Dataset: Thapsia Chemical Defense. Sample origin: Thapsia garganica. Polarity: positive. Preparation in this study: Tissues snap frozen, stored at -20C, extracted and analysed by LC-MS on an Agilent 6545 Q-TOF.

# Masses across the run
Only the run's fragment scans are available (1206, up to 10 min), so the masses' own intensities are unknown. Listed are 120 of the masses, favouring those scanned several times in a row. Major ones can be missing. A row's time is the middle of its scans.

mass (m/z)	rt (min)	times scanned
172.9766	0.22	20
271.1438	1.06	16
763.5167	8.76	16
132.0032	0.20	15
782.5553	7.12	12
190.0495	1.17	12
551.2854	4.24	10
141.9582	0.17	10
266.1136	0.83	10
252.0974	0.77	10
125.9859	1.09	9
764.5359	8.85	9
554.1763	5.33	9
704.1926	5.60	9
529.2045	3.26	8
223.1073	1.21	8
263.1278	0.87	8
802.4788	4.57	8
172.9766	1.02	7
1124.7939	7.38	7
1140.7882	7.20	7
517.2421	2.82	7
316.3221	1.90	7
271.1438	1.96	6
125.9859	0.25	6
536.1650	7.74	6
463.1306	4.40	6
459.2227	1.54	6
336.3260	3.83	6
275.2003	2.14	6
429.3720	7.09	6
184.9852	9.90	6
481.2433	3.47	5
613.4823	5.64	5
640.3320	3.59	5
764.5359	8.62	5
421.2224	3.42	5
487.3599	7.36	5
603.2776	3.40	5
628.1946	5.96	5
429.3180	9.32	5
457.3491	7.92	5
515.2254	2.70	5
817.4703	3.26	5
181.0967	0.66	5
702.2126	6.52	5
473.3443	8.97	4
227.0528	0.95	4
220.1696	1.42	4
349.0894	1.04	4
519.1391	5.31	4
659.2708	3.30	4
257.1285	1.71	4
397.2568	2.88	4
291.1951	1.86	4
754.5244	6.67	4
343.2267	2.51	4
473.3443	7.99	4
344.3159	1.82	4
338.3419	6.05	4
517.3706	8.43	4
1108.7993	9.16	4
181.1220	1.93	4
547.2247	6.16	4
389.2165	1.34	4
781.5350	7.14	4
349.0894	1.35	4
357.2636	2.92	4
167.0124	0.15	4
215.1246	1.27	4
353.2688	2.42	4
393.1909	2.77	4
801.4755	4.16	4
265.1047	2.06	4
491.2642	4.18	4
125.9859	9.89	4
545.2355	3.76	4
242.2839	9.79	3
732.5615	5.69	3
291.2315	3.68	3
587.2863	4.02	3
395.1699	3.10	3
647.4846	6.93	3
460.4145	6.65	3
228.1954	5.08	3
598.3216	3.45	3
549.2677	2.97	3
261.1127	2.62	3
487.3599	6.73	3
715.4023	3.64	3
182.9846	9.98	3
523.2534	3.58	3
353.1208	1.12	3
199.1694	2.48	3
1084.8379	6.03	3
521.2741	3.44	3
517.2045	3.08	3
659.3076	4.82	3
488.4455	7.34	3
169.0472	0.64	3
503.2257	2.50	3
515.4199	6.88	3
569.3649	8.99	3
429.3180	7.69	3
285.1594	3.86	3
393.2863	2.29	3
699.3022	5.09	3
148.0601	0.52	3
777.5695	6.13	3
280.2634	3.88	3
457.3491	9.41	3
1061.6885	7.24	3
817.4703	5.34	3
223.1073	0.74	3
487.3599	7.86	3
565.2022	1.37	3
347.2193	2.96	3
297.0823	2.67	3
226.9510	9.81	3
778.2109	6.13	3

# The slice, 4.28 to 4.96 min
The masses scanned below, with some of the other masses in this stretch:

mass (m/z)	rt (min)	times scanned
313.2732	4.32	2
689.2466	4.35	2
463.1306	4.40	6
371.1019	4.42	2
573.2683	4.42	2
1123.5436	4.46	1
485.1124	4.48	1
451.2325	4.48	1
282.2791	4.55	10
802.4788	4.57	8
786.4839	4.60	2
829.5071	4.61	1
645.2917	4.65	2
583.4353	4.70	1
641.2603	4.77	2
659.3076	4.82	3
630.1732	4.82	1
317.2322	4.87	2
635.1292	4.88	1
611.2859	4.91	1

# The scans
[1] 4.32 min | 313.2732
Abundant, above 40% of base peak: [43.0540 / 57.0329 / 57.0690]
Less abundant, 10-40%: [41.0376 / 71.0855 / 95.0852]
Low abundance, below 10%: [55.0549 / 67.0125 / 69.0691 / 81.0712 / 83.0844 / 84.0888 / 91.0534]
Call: The ion is C19H37O3+.
Peak formulas, by exact mass:
  41.0376: C3H5+
  43.0540: C3H7+
  55.0549: C4H7+
  57.0329: C3H5O+
  57.0690: C4H9+
  69.0691: C5H9+
  71.0855: C5H11+
  91.0534: C7H7+
  95.0852: C7H11+

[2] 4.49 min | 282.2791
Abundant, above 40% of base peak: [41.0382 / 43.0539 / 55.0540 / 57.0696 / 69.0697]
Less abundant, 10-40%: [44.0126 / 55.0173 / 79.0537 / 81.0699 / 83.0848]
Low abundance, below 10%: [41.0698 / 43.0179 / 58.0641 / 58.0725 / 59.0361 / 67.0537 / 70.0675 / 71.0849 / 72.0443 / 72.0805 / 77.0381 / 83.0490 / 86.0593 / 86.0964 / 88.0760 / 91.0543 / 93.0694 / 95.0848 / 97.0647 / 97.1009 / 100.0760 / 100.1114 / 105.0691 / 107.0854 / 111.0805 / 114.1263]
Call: C18H36NO+; most likely C18H35NO as [M+H]+. No structure assigned.
Peak formulas, by exact mass:
  41.0382: C3H5+
  43.0179: C2H3O+
  43.0539: C3H7+
  44.0126: CH2NO+
  55.0173: C3H3O+
  55.0540: C4H7+
  57.0696: C4H9+
  67.0537: C5H7+
  69.0697: C5H9+
  71.0849: C5H11+
  72.0443: C3H6NO+
  72.0805: C4H10N+
  79.0537: C6H7+
  81.0699: C6H9+
  83.0848: C6H11+
  86.0593: C4H8NO+
  93.0694: C7H9+
  95.0848: C7H11+
  97.0647: C6H9O+
  97.1009: C7H13+
  107.0854: C8H11+

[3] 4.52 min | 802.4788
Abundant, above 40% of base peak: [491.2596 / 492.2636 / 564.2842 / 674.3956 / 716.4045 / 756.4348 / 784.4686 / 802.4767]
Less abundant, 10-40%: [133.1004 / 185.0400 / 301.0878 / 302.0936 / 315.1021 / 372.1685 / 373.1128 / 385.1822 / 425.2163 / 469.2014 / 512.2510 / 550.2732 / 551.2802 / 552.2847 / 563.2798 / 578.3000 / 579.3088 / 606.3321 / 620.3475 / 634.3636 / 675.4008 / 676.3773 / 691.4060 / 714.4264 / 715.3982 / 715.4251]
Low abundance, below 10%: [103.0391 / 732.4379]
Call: Losses from the precursor: H2O to 784.4686, C2H6O to 756.4348. By mass alone: 133.1004 C10H13+, 103.0391 C4H7O3+.

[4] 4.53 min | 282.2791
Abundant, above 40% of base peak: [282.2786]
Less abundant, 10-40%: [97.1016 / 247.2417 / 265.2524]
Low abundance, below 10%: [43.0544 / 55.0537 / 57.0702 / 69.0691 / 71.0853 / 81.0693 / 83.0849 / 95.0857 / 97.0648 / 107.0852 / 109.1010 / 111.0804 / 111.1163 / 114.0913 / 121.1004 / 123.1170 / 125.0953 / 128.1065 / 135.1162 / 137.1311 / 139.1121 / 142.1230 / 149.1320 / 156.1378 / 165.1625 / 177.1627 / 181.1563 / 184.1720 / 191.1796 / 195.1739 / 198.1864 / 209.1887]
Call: Tentatively the lipid FA 18:1 amide (C18H35NO, [M+H]+).
Peak formulas, by exact mass:
  43.0544: C3H7+
  55.0537: C4H7+
  57.0702: C4H9+
  69.0691: C5H9+
  71.0853: C5H11+
  81.0693: C6H9+
  83.0849: C6H11+
  95.0857: C7H11+
  97.0648: C6H9O+
  97.1016: C7H13+
  107.0852: C8H11+
  109.1010: C8H13+
  111.0804: C7H11O+
  111.1163: C8H15+
  114.0913: C6H12NO+
  121.1004: C9H13+
  123.1170: C9H15+
  125.0953: C8H13O+
  128.1065: C7H14NO+
  135.1162: C10H15+
  137.1311: C10H17+
  139.1121: C9H15O+
  142.1230: C8H16NO+
  149.1320: C11H17+
  156.1378: C9H18NO+
  165.1625: C12H21+
  195.1739: C13H23O+ loss of C5H13N
  209.1887: C14H25O+ loss of C4H11N
  247.2417: C18H31+ loss of H2O + NH3
  265.2524: C18H33O+ loss of NH3
  282.2786: C18H36NO+ (precursor)

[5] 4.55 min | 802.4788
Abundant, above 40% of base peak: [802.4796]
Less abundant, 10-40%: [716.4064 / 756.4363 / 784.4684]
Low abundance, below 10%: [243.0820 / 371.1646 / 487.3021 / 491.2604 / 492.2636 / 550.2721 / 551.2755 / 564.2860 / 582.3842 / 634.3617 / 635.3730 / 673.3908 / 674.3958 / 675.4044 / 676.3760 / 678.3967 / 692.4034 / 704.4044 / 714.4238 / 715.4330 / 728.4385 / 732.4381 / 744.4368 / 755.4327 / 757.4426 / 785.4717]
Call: Losses from the precursor: H2O to 784.4684, C2H6O to 756.4363.

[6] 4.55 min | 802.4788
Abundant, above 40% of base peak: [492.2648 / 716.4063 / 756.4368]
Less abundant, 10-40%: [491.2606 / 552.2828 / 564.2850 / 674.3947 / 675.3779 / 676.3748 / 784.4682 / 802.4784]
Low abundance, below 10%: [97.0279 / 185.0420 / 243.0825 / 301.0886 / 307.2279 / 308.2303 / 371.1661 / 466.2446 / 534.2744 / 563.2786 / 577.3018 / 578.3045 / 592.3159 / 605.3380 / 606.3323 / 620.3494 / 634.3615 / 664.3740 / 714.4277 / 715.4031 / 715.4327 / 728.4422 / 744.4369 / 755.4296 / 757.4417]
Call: Losses from the precursor: H2O to 784.4682, C2H6O to 756.4368.

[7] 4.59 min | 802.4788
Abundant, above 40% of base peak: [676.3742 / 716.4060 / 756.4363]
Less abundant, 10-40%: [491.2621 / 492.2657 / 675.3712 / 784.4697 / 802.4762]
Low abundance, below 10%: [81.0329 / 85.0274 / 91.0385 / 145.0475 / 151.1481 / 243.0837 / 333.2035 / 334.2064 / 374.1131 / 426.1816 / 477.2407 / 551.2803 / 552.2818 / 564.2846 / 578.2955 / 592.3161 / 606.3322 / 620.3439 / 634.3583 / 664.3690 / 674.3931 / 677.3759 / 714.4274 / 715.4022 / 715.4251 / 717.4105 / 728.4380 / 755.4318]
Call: Losses from the precursor: H2O to 784.4697, C2H6O to 756.4363. By mass alone: 91.0385 C3H7O3+.

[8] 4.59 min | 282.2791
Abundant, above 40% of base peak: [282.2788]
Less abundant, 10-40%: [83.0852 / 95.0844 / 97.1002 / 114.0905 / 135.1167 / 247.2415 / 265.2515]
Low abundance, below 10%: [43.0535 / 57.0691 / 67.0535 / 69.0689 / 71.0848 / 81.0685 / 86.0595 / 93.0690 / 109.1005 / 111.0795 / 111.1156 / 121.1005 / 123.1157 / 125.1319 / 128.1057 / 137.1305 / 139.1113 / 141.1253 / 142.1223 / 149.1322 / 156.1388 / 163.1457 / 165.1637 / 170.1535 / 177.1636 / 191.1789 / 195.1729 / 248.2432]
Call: Tentatively the lipid FA 18:1 amide (C18H35NO, [M+H]+).
Peak formulas, by exact mass:
  43.0535: C3H7+
  57.0691: C4H9+
  67.0535: C5H7+
  69.0689: C5H9+
  71.0848: C5H11+
  81.0685: C6H9+
  83.0852: C6H11+
  86.0595: C4H8NO+
  93.0690: C7H9+
  95.0844: C7H11+
  97.1002: C7H13+
  109.1005: C8H13+
  111.0795: C7H11O+
  111.1156: C8H15+
  114.0905: C6H12NO+
  121.1005: C9H13+
  123.1157: C9H15+
  125.1319: C9H17+
  128.1057: C7H14NO+
  135.1167: C10H15+
  139.1113: C9H15O+
  142.1223: C8H16NO+
  149.1322: C11H17+
  156.1388: C9H18NO+
  165.1637: C12H21+
  170.1535: C10H20NO+
  195.1729: C13H23O+ loss of C5H13N
  247.2415: C18H31+ loss of H2O + NH3
  265.2515: C18H33O+ loss of NH3
  282.2788: C18H36NO+ (precursor)

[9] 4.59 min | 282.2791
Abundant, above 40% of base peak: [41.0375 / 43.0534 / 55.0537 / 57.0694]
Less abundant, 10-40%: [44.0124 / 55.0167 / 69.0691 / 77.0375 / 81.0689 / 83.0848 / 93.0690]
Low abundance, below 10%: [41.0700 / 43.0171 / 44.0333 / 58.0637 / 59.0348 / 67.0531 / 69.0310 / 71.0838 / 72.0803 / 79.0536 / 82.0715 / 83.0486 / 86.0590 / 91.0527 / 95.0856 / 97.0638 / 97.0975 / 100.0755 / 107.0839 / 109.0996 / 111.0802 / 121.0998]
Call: C18H36NO+; most likely C18H35NO as [M+H]+. No structure assigned.
Peak formulas, by exact mass:
  41.0375: C3H5+
  43.0171: C2H3O+
  43.0534: C3H7+
  44.0124: CH2NO+
  55.0167: C3H3O+
  55.0537: C4H7+
  57.0694: C4H9+
  67.0531: C5H7+
  69.0691: C5H9+
  77.0375: C6H5+
  79.0536: C6H7+
  81.0689: C6H9+
  83.0486: C5H7O+
  83.0848: C6H11+
  86.0590: C4H8NO+
  93.0690: C7H9+
  95.0856: C7H11+
  97.0638: C6H9O+

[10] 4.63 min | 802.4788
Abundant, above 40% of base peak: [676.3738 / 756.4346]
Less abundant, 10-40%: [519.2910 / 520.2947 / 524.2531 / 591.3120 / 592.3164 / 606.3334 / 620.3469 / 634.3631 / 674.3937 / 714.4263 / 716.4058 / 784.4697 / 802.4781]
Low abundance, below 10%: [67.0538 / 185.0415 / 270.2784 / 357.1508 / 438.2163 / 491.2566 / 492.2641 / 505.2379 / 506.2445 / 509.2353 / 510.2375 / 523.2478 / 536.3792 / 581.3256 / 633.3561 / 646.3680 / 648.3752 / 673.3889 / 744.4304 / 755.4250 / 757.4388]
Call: Losses from the precursor: H2O to 784.4697, C2H6O to 756.4346. By mass alone: 67.0538 C5H7+.

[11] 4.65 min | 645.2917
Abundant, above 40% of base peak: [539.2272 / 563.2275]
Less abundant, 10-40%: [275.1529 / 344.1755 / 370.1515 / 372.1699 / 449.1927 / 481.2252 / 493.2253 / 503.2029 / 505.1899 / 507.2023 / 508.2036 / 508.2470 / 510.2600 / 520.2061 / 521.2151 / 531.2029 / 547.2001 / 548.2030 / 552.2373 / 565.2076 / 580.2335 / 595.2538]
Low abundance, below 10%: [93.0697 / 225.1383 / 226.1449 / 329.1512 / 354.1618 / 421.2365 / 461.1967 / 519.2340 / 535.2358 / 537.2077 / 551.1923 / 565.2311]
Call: By mass alone: 93.0697 C7H9+.

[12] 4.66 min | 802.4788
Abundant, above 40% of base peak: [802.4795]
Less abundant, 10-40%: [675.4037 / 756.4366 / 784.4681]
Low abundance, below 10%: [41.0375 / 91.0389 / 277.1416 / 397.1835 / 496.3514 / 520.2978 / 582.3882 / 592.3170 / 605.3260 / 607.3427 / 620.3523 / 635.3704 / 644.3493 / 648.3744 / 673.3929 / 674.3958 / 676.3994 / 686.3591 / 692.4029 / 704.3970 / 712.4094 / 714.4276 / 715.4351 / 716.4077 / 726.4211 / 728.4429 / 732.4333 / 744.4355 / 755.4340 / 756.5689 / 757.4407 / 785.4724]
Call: Losses from the precursor: H2O to 784.4681, C2H6O to 756.4366.

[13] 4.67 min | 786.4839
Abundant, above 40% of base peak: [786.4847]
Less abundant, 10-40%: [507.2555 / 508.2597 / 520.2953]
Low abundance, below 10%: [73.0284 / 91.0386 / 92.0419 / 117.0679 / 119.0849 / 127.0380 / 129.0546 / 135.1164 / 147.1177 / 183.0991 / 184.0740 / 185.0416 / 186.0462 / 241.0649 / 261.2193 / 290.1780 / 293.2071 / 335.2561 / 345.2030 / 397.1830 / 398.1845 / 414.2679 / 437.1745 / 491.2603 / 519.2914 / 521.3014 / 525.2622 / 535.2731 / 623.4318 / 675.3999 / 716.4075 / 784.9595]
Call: By mass alone: 135.1164 C10H15+, 119.0849 C9H11+, 91.0386 C3H7O3+, 73.0284 C3H5O2+.

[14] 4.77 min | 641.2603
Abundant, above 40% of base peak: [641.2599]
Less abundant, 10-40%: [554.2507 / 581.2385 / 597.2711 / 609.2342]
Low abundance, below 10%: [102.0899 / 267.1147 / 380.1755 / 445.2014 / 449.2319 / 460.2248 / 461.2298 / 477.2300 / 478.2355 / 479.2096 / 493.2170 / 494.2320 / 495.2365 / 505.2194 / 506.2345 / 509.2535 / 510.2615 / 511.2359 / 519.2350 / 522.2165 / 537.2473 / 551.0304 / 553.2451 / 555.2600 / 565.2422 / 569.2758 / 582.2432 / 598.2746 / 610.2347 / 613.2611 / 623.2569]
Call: Tentative composition C35H37N4O8+. The call may need more than this one scan.
Peak formulas, by exact mass:
  494.2320: C32H32NO4+
  553.2451: C32H33N4O5+ loss of C3H4O3
  555.2600: C32H35N4O5+ loss of C3H2O3
  565.2422: C33H33N4O5+ loss of C2H4O3
  581.2385: C33H33N4O6+ loss of C2H4O2
  597.2711: C34H37N4O6+ loss of CO2
  609.2342: C34H33N4O7+ loss of CH4O
  613.2611: C34H37N4O7+ loss of CO
  641.2599: C35H37N4O8+ (precursor)

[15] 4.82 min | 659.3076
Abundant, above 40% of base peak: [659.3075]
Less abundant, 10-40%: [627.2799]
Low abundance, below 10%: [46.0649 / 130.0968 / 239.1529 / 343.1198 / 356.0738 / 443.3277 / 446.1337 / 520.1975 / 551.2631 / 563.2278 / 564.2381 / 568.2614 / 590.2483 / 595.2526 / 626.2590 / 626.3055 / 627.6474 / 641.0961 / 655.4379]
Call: C36H43N4O8+; most likely C36H42N4O8 as [M+H]+. No structure assigned. Likely class: Tetrapyrroles and derivatives.
Ranked candidates for C36H42N4O8 [M+H]+:
  14% CCc1c(C)c2[nH]c1=Cc1[nH]c(c(C(=O)OC)c1C)C(CC(=O)OC)=C1NC(=Cc3[nH]c(c(C(=O)O)c3C)C=2)C(C)C1CCC(=O)OC
  86% not listed
Peak formulas, by exact mass:
  46.0649: C2H8N+
  130.0968: C5H12N3O+
  239.1529: C16H19N2+
  446.1337: C24H20N3O6+
  563.2278: C33H31N4O5+
  564.2381: C35H34NO6+
  568.2614: C30H38N3O8+ loss of C6H5N
  595.2526: C34H35N4O6+
  627.2799: C35H39N4O7+ loss of CH4O
  659.3075: C36H43N4O8+ (precursor)

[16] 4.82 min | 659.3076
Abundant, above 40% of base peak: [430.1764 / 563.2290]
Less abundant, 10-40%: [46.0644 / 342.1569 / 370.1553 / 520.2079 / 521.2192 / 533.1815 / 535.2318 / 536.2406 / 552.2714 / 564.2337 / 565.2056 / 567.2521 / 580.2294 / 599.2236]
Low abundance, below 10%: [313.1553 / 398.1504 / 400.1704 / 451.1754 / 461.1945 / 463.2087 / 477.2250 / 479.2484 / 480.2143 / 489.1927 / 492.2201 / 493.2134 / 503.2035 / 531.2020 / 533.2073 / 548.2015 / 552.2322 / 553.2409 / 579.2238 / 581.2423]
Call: Tentative composition C36H43N4O8+.
Ranked candidates for C36H42N4O8 [M+H]+:
  14% CCc1c(C)c2[nH]c1=Cc1[nH]c(c(C(=O)OC)c1C)C(CC(=O)OC)=C1NC(=Cc3[nH]c(c(C(=O)O)c3C)C=2)C(C)C1CCC(=O)OC
  86% not listed
Peak formulas, by exact mass:
  46.0644: C2H8N+
  313.1553: C18H21N2O3+
  370.1553: C23H20N3O2+
  398.1504: C24H20N3O3+
  400.1704: C17H26N3O8+
  430.1764: C25H24N3O4+
  461.1945: C28H29O6+
  489.1927: C29H29O7+
  503.2035: C30H31O7+
  531.2020: C31H31O8+
  533.2073: C33H29N2O5+
  535.2318: C31H35O8+
  552.2322: C29H34N3O8+
  553.2409: C32H33N4O5+
  563.2290: C33H31N4O5+
  565.2056: C34H31NO7+•
  567.2521: C30H37N3O8+•
  579.2238: C33H31N4O6+
  580.2294: C35H34NO7+
  599.2236: C33H33N3O8+•

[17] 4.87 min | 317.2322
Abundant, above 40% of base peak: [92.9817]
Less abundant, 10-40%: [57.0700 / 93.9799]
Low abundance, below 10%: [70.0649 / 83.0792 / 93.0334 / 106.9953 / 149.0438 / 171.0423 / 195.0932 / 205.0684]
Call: By mass alone: 70.0649 C4H8N+, 57.0700 C4H9+. Formula candidates: C17H33O5+, score 0.33.

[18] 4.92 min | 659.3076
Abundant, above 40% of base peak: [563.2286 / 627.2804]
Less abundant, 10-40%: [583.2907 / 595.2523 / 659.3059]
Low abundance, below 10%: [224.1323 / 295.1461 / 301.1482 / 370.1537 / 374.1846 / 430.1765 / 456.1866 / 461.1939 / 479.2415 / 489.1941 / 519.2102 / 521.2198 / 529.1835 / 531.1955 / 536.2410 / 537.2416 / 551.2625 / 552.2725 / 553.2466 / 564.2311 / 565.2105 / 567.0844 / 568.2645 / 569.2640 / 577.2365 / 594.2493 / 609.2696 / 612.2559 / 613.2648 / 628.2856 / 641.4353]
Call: C36H43N4O8+; most likely C36H42N4O8 as [M+H]+. No structure assigned. Likely class: Tetrapyrroles and derivatives.
Ranked candidates for C36H42N4O8 [M+H]+:
  14% CCc1c(C)c2[nH]c1=Cc1[nH]c(c(C(=O)OC)c1C)C(CC(=O)OC)=C1NC(=Cc3[nH]c(c(C(=O)O)c3C)C=2)C(C)C1CCC(=O)OC
  86% not listed
Peak formulas, by exact mass:
  430.1765: C25H24N3O4+
  563.2286: C33H31N4O5+
  583.2907: C34H39N4O5+ loss of C2H4O3
  595.2523: C34H35N4O6+
  609.2696: C35H37N4O6+
  613.2648: C34H37N4O7+ loss of C2H6O
  627.2804: C35H39N4O7+ loss of CH4O
  659.3059: C36H43N4O8+ (precursor)

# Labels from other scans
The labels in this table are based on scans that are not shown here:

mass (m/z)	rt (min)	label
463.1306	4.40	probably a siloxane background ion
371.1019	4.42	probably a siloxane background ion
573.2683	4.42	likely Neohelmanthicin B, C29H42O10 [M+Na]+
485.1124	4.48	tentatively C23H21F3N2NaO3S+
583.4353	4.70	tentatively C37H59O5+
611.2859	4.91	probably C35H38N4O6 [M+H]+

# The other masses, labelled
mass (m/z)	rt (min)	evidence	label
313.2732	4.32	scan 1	C19H37O3+
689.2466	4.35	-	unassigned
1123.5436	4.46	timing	probably [2M+Na]+ of the molecule that gives 573.2683 (likely Neohelmanthicin B)
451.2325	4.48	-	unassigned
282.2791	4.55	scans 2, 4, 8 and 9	tentatively FA 18:1 amide, C18H35NO [M+H]+, usually a lab contaminant
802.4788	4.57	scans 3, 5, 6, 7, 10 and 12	unassigned
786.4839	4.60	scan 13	unassigned
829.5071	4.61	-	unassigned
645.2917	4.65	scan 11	unassigned
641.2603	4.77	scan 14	tentatively C35H37N4O8+
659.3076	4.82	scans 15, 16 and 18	probably C36H42N4O8 [M+H]+
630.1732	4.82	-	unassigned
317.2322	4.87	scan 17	unassigned
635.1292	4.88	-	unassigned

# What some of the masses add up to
- At 4.42 min, 2 masses probably come from one molecule, likely Neohelmanthicin B (C29H42O10): 573.2683 [M+Na]+ and 1123.5436 [2M+Na]+.